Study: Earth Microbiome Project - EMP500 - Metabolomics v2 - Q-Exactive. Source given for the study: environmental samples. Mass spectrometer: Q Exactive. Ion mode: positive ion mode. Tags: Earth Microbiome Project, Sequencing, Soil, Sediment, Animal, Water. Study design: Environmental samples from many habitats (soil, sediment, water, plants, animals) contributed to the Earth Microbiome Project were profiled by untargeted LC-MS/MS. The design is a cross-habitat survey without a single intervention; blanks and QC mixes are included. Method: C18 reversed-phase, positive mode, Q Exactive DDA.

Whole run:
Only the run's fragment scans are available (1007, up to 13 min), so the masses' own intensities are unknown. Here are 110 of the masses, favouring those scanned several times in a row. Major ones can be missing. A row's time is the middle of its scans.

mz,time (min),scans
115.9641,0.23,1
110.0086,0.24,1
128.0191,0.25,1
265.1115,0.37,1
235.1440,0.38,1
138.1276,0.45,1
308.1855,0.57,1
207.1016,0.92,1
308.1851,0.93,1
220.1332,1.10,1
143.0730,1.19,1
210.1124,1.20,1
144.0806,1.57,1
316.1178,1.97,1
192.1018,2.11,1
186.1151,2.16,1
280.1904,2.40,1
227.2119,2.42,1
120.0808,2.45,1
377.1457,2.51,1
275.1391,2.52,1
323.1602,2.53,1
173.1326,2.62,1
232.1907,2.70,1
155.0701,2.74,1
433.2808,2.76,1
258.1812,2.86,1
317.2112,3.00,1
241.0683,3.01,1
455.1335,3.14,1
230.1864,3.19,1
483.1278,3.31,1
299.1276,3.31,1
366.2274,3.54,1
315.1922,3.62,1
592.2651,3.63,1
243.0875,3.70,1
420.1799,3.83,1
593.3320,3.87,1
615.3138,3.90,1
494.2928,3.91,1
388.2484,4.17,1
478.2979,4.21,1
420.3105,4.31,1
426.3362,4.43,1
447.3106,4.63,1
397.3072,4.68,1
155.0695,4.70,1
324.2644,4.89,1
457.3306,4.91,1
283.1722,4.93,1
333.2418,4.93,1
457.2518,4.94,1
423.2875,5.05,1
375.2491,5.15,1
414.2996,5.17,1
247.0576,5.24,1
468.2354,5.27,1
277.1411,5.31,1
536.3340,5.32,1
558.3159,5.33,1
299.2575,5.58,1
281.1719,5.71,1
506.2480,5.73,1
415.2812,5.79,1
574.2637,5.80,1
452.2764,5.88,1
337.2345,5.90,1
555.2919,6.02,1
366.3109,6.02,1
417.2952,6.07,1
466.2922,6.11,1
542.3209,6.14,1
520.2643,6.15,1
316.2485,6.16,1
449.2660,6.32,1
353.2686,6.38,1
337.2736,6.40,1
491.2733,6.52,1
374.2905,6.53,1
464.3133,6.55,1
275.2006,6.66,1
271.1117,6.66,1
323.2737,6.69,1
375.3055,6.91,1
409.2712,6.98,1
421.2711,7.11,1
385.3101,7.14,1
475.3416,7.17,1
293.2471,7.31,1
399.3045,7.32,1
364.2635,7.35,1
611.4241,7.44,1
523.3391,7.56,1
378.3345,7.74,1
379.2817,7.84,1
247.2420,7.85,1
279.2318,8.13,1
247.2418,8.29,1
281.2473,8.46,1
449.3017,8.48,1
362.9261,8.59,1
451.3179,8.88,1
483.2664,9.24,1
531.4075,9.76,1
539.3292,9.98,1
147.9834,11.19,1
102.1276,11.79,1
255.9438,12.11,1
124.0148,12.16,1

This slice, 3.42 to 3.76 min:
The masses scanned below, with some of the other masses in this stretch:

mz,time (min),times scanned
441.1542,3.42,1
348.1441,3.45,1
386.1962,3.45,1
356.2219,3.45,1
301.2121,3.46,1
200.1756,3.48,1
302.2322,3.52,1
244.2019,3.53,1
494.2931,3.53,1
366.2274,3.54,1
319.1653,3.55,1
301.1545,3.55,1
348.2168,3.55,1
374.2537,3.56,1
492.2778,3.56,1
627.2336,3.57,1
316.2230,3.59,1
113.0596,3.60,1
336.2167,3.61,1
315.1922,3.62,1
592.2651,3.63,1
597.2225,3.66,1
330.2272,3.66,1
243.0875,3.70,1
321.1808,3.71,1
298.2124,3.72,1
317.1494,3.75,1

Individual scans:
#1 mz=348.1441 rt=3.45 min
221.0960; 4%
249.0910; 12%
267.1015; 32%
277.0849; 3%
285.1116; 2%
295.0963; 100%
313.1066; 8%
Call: The ion is C18H22NO6+.
Assigned peaks: 221.0960 C16H13O+ | 249.0910 C17H13O2+ | 267.1015 C17H15O3+ | 295.0963 C18H15O4+ (2 H2O + NH3 lost) | 313.1066 C18H17O5+ (H2O + NH3 lost)

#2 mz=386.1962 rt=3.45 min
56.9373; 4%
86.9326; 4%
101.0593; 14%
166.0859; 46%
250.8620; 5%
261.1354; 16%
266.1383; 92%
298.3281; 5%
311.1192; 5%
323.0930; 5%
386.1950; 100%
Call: Best ion formula, uncertain: C22H28NO5+.
Assigned peaks: 101.0593 C5H9O2+ | 166.0859 C9H12NO2+ | 261.1354 C15H19NO3+• | 266.1383 C14H20NO4+ | 386.1950 precursor

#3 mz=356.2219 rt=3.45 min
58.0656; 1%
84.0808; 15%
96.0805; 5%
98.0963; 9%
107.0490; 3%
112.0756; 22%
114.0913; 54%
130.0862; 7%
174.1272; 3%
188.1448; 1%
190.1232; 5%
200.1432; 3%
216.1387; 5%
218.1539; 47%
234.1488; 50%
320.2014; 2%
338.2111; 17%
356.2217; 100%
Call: The ion is C22H30NO3+.
Assigned peaks: 84.0808 C5H10N+ | 96.0805 C6H10N+ | 98.0963 C6H12N+ | 107.0490 C7H7O+ | 112.0756 C6H10NO+ | 114.0913 C6H12NO+ | 130.0862 C6H12NO2+ | 174.1272 C12H16N+ | 190.1232 C12H16NO+ | 200.1432 C14H18N+ | 216.1387 C14H18NO+ | 218.1539 C14H20NO+ | 234.1488 C14H20NO2+ | 338.2111 C22H28NO2+ (H2O lost) | 356.2217 precursor

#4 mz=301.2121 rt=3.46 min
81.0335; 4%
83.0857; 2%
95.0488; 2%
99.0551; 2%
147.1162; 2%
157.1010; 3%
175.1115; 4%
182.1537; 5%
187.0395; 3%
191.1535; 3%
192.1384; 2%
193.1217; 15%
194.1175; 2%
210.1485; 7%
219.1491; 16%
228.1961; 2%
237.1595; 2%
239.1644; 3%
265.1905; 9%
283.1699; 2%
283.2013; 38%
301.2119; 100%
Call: The ion is C15H29N2O4+. A better scan would help confirm this.
Possible structures for C15H28N2O4 [M+H]+ (probability): 0.12 6-amino-2-(9-oxononanoylamino)hexanoic acid, NCCCCC(NC(=O)CCCCCCCC=O)C(=O)O | 0.07 6-amino-2-(8-oxononanoylamino)hexanoic acid, CC(=O)CCCCCCC(=O)NC(CCCCN)C(=O)O | 0.81 other
Assigned peaks: 81.0335 C5H5O+ | 83.0857 C6H11+ | 95.0488 C6H7O+ | 99.0551 C4H7N2O+ | 147.1162 C11H15+ | 157.1010 C12H13+ | 175.1115 C12H15O+ | 182.1537 C11H20NO+ | 191.1535 C12H19N2+ | 192.1384 C12H18NO+ | 193.1217 C12H17O2+ | 210.1485 C12H20NO2+ (C3H9NO2 lost) | 219.1491 C13H19N2O+ | 228.1961 C13H26NO2+ (C2H3NO2 lost) | 237.1595 C13H21N2O2+ | 239.1644 C14H23O3+ (CH6N2O lost) | 265.1905 C15H25N2O2+ (2 H2O lost) | 283.2013 C15H27N2O3+ (H2O lost) | 301.2119 precursor

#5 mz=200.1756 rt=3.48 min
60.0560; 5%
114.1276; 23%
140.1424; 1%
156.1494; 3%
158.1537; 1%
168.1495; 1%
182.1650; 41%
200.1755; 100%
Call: Ion C10H22N3O+, likely [M+H]+ of C10H21N3O; structure open.
Possible structures for C10H21N3O [M+H]+ (probability): 0.14 CCCCCCC1CC(O)NC(N)=N1 (in silico) | 0.86 other
Assigned peaks: 114.1276 C7H16N+ (C3H6N2O lost) | 156.1494 C8H18N3+ (C2H4O lost) | 182.1650 C10H20N3+ (H2O lost) | 200.1755 precursor

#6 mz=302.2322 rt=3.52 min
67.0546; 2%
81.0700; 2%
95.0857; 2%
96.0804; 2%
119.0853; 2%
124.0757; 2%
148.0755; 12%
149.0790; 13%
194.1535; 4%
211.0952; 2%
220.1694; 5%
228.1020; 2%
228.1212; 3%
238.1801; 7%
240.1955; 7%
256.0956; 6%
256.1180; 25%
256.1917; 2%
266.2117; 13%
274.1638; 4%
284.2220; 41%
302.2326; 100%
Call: Best ion formula, uncertain: C16H32NO4+.
Assigned peaks: 67.0546 C5H7+ | 81.0700 C6H9+ | 95.0857 C7H11+ | 96.0804 C6H10N+ | 119.0853 C9H11+ | 124.0757 C7H10NO+ | 148.0755 C9H10NO+ | 220.1694 C14H22NO+ | 238.1801 C14H24NO2+ | 240.1955 C14H26NO2+ (C2H6O2 lost) | 266.2117 C16H28NO2+ (2 H2O lost) | 284.2220 C16H30NO3+ (H2O lost) | 302.2326 precursor

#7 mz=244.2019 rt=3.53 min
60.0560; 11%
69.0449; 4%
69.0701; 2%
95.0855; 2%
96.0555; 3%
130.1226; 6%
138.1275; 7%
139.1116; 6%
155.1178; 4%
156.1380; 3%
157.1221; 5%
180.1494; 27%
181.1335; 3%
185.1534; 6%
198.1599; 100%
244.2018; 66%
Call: Best ion formula, uncertain: C12H26N3O2+. Another ion of the same compound would help confirm this.
Assigned peaks: 69.0449 C3H5N2+ | 130.1226 C7H16NO+ | 138.1275 C9H16N+ | 139.1116 C9H15O+ | 157.1221 C9H17O2+ (C3H9N3 lost) | 180.1494 C10H18N3+ | 185.1534 C11H21O2+ (CH5N3 lost) | 198.1599 C10H20N3O+ (C2H6O lost) | 244.2018 precursor

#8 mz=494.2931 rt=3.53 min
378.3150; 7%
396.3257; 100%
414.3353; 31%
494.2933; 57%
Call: Ion C27H44NO5S+, likely [M+H]+ of C27H43NO5S; structure open.
Possible structures for C27H43NO5S [M+H]+ (probability): 0.14 CC1CCC2(NC1)OC1CC3C4CC=C5CC(OS(=O)(=O)O)CCC5(C)C4CCC3(C)C1C2C (in silico) | 0.86 other
Assigned peaks: 396.3257 C27H42NO+ (H2O4S lost) | 414.3353 C27H44NO2+ (SO3 lost) | 494.2933 precursor

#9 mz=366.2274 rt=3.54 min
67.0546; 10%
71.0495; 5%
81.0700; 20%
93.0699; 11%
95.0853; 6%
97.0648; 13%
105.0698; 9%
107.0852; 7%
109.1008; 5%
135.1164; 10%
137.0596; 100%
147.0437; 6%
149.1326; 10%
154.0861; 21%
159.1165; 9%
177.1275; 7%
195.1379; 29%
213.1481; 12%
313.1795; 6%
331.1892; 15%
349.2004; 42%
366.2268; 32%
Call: The ion is C20H32NO5+.
Assigned peaks: 67.0546 C5H7+ | 71.0495 C4H7O+ | 81.0700 C6H9+ | 93.0699 C7H9+ | 95.0853 C7H11+ | 97.0648 C6H9O+ | 105.0698 C8H9+ | 107.0852 C8H11+ | 109.1008 C8H13+ | 135.1164 C10H15+ | 137.0596 C8H9O2+ | 147.0437 C9H7O2+ | 149.1326 C11H17+ | 154.0861 C8H12NO2+ | 159.1165 C12H15+ | 177.1275 C12H17O+ | 195.1379 C12H19O2+ | 213.1481 C12H21O3+ | 313.1795 C20H25O3+ (2 H2O + NH3 lost) | 331.1892 C20H27O4+ (H2O + NH3 lost) | 349.2004 C20H29O5+ (NH3 lost) | 366.2268 precursor

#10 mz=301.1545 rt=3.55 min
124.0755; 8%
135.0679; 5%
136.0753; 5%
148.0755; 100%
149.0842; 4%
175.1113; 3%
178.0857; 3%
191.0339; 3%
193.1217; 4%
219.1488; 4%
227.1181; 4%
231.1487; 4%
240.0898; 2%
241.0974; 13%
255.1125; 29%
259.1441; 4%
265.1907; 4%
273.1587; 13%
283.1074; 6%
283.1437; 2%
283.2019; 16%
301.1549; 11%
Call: The ion is C17H21N2O3+.
Assigned peaks: 124.0755 C7H10NO+ | 136.0753 C8H10NO+ | 148.0755 C9H10NO+ | 227.1181 C14H15N2O+ (C3H6O2 lost) | 231.1487 C14H19N2O+ (C3H2O2 lost) | 241.0974 C14H13N2O2+ (C3H8O lost) | 255.1125 C15H15N2O2+ (C2H6O lost) | 259.1441 C15H19N2O2+ (C2H2O lost) | 273.1587 C16H21N2O2+ (CO lost) | 301.1549 precursor

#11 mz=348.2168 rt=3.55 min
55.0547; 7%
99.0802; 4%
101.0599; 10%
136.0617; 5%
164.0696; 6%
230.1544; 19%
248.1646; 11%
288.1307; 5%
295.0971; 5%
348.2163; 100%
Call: Best ion formula, uncertain: C20H30NO4+.
Possible structures for C20H30NO4 [M]+ (probability): 0.13 O=C(O)CCCCCCCC=Cc1cccc[n+]1CCCCC(=O)O (in silico) | 0.04 O=C(O)CCCCCCCC=Cc1ccc[n+](CCCCC(=O)O)c1 (in silico) | 0.83 other
Assigned peaks: 55.0547 C4H7+ | 99.0802 C6H11O+ | 101.0599 C5H9O2+ | 164.0696 C9H10NO2+ | 230.1544 C15H20NO+ | 248.1646 C15H22NO2+ | 348.2163 precursor

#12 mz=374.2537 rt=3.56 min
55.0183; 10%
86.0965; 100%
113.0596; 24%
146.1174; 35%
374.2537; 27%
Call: Ion C19H36NO6+, likely [M+H]+ of C19H35NO6; structure open. A better scan would help confirm this.
Assigned peaks: 55.0183 C3H3O+ | 86.0965 C5H12N+ | 113.0596 C6H9O2+ | 146.1174 C7H16NO2+ | 374.2537 precursor

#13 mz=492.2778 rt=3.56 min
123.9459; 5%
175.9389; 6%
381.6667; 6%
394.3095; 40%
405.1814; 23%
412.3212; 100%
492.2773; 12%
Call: Best ion formula, uncertain: C27H42NO5S+.
Assigned peaks: 394.3095 C27H40NO+ (H2O4S lost) | 412.3212 C27H42NO2+ (SO3 lost) | 492.2773 precursor

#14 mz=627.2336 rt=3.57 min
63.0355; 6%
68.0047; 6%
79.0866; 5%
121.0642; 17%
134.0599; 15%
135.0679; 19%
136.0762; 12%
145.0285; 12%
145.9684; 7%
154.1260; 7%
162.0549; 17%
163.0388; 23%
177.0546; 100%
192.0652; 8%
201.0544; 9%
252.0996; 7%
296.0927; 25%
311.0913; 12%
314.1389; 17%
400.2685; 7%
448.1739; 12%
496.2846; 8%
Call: Low-mass fragments fit 136.0762 C8H10NO+. Ranked ion formulas (unconfirmed): C35H35N2O9+, score 0.20.

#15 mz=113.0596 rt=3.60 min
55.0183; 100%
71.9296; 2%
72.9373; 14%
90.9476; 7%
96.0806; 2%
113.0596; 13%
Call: The ion is C6H9O2+. A better scan would help confirm this.
Possible structures for C6H10O3 [M+H-H2O]+ (probability): 0.08 2-hydroxypropyl prop-2-enoate, C=CC(=O)OCC(C)O | 0.03 3-hydroxypropyl prop-2-enoate, C=CC(=O)OCCCO | 0.89 other
Assigned peaks: 55.0183 C3H3O+ (C3H6O lost) | 113.0596 precursor

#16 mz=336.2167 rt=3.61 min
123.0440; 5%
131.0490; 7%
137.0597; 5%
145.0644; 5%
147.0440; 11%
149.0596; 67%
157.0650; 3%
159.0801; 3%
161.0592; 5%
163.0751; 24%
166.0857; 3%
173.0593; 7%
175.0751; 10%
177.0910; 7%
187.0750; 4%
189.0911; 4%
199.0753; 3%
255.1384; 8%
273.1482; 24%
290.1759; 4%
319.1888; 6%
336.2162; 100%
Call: Best ion formula, uncertain: C19H30NO4+.
Assigned peaks: 123.0440 C7H7O2+ | 131.0490 C9H7O+ | 137.0597 C8H9O2+ | 145.0644 C10H9O+ | 147.0440 C9H7O2+ | 149.0596 C9H9O2+ | 157.0650 C11H9O+ | 159.0801 C11H11O+ | 161.0592 C10H9O2+ | 163.0751 C10H11O2+ | 173.0593 C11H9O2+ | 175.0751 C11H11O2+ | 177.0910 C11H13O2+ | 189.0911 C12H13O2+ | 255.1384 C17H19O2+ | 273.1482 C17H21O3+ | 290.1759 C17H24NO3+ (C2H6O lost) | 336.2162 precursor

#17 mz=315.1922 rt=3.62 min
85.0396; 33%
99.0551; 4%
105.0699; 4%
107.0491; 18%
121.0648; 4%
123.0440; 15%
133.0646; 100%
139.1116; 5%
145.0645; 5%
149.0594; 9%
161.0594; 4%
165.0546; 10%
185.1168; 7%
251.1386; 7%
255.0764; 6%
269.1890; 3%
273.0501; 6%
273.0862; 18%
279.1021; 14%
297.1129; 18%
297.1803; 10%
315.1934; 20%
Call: Best ion formula, uncertain: C18H28NaO3+. Another ion of the same compound would help confirm this.
Assigned peaks: 105.0699 C8H9+ | 107.0491 C7H7O+ | 123.0440 C7H7O2+ | 133.0646 C9H9O+ | 139.1116 C9H15O+ | 145.0645 C10H9O+ | 149.0594 C9H9O2+ | 165.0546 C9H9O3+ | 185.1168 C10H17O3+ | 315.1934 precursor

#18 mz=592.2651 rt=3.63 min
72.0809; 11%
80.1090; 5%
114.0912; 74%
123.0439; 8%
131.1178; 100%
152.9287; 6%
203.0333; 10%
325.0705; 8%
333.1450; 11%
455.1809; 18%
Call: Best ion formula, uncertain: C32H38N3O8+.
Assigned peaks: 72.0809 C4H10N+ | 114.0912 C6H12NO+ | 123.0439 C7H7O2+ | 131.1178 C6H15N2O+ | 203.0333 C11H7O4+ | 325.0705 C18H13O6+ | 333.1450 C17H21N2O5+ | 455.1809 C24H27N2O7+

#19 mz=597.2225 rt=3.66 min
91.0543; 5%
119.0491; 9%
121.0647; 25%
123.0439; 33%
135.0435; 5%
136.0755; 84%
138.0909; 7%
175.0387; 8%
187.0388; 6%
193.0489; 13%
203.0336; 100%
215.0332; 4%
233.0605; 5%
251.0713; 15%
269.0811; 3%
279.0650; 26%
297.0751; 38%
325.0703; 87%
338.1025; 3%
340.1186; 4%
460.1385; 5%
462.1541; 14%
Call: Ion C34H33N2O8+, likely [M+H]+ of C34H32N2O8; structure open.
Possible structures for C34H32N2O8 [M+H]+ (probability): 0.06 O=C(C=Cc1cc(O)c2c(c1)C(C(=O)NCCc1ccc(O)cc1)C(c1ccc(O)c(O)c1)O2)NCCc1ccc(O)cc1 | 0.06 Cannabisin B, O=C(NCCc1ccc(O)cc1)C1=Cc2cc(O)c(O)cc2C(c2ccc(O)c(O)c2)C1C(=O)NCCc1ccc(O)cc1 | 0.04 O=C(C=C1c2cc(O)c(O)cc2C(c2ccc(O)c(O)c2)C1C(=O)NCCc1ccc(O)cc1)NCCc1ccc(O)cc1 | 0.84 other
Assigned peaks: 91.0543 C7H7+ | 119.0491 C8H7O+ | 121.0647 C8H9O+ | 123.0439 C7H7O2+ | 135.0435 C8H7O2+ | 136.0755 C8H10NO+ | 138.0909 C8H12NO+ | 175.0387 C10H7O3+ | 187.0388 C11H7O3+ | 193.0489 C10H9O4+ | 203.0336 C11H7O4+ | 215.0332 C12H7O4+ | 233.0605 C16H9O2+ | 279.0650 C17H11O4+ | 297.0751 C17H13O5+ | 325.0703 C18H13O6+ | 460.1385 C26H22NO7+ | 462.1541 C26H24NO7+

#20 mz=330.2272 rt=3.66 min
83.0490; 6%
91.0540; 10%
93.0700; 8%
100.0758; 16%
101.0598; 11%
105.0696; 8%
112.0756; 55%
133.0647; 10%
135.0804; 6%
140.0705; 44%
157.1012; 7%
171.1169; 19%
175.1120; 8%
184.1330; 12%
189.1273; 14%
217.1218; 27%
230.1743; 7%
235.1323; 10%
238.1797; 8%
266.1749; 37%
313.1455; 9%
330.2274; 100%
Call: Best ion formula, uncertain: C17H32NO5+. A better scan would help confirm this.
Assigned peaks: 83.0490 C5H7O+ | 91.0540 C7H7+ | 93.0700 C7H9+ | 100.0758 C5H10NO+ | 101.0598 C5H9O2+ | 105.0696 C8H9+ | 112.0756 C6H10NO+ | 133.0647 C9H9O+ | 135.0804 C9H11O+ | 140.0705 C7H10NO2+ | 157.1012 C12H13+ | 171.1169 C13H15+ | 175.1120 C12H15O+ | 184.1330 C10H18NO2+ | 217.1218 C14H17O2+ | 230.1743 C12H24NO3+ | 235.1323 C14H19O3+ | 238.1797 C14H24NO2+ (C3H8O3 lost) | 266.1749 C15H24NO3+ | 330.2274 precursor

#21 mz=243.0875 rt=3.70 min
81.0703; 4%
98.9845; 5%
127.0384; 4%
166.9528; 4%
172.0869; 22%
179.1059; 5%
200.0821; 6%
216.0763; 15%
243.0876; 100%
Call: Likely lumichrome, Cc1cc2nc3[nH]c(=O)[nH]c(=O)c3nc2cc1C (C12H10N4O2, [M+H]+). Likely class: Pteridines and derivatives.
Possible structures for C12H10N4O2 [M+H]+ (probability): 0.89 lumichrome, Cc1cc2nc3[nH]c(=O)[nH]c(=O)c3nc2cc1C | 0.11 other
Assigned peaks: 127.0384 C4H5N3O2+• | 172.0869 C10H10N3+ (C2HNO2 lost) | 200.0821 C11H10N3O+ (HNCO lost) | 216.0763 C11H10N3O2+ (HCN lost) | 243.0876 precursor

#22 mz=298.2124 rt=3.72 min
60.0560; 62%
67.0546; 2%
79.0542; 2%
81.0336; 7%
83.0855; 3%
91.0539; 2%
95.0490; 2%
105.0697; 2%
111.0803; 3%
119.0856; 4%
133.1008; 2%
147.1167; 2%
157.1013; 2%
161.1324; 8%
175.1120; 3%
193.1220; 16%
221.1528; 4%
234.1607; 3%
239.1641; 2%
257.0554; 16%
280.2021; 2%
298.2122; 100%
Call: Formula C15H27N3O3 ([M+H]+), rings plus double bonds: 4. No structure assigned.
Assigned peaks: 81.0336 C5H5O+ | 83.0855 C6H11+ | 111.0803 C7H11O+ | 119.0856 C9H11+ | 161.1324 C12H17+ | 175.1120 C12H15O+ | 193.1220 C12H17O2+ | 221.1528 C14H21O2+ (CH7N3O lost) | 234.1607 C13H20N3O+ | 298.2122 precursor

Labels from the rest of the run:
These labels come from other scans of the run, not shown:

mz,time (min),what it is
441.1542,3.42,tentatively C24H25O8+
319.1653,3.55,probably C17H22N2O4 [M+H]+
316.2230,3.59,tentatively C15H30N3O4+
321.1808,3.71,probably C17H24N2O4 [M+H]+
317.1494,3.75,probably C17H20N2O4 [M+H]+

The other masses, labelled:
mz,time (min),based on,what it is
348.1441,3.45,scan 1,C18H22NO6+
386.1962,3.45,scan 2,tentatively C22H28NO5+
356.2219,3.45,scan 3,C22H30NO3+
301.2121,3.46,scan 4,probably C15H29N2O4+
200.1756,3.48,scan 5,probably C10H21N3O [M+H]+
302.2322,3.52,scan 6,tentatively C16H32NO4+
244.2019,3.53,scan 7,tentatively C12H26N3O2+
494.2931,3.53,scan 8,probably C27H43NO5S [M+H]+
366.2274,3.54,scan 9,C20H32NO5+
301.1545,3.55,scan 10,C17H21N2O3+
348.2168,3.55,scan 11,tentatively C20H30NO4+
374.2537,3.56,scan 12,probably C19H35NO6 [M+H]+
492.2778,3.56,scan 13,tentatively C27H42NO5S+
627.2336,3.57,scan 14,unlabelled
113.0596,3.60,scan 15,probably C6H9O2+
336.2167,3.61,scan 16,tentatively C19H30NO4+
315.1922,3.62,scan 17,tentatively C18H28NaO3+
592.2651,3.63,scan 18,tentatively C32H38N3O8+
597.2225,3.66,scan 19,probably C34H32N2O8 [M+H]+
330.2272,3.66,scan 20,tentatively C17H32NO5+
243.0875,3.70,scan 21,"likely lumichrome, C12H10N4O2 [M+H]+"
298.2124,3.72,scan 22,probably C15H27N3O3 [M+H]+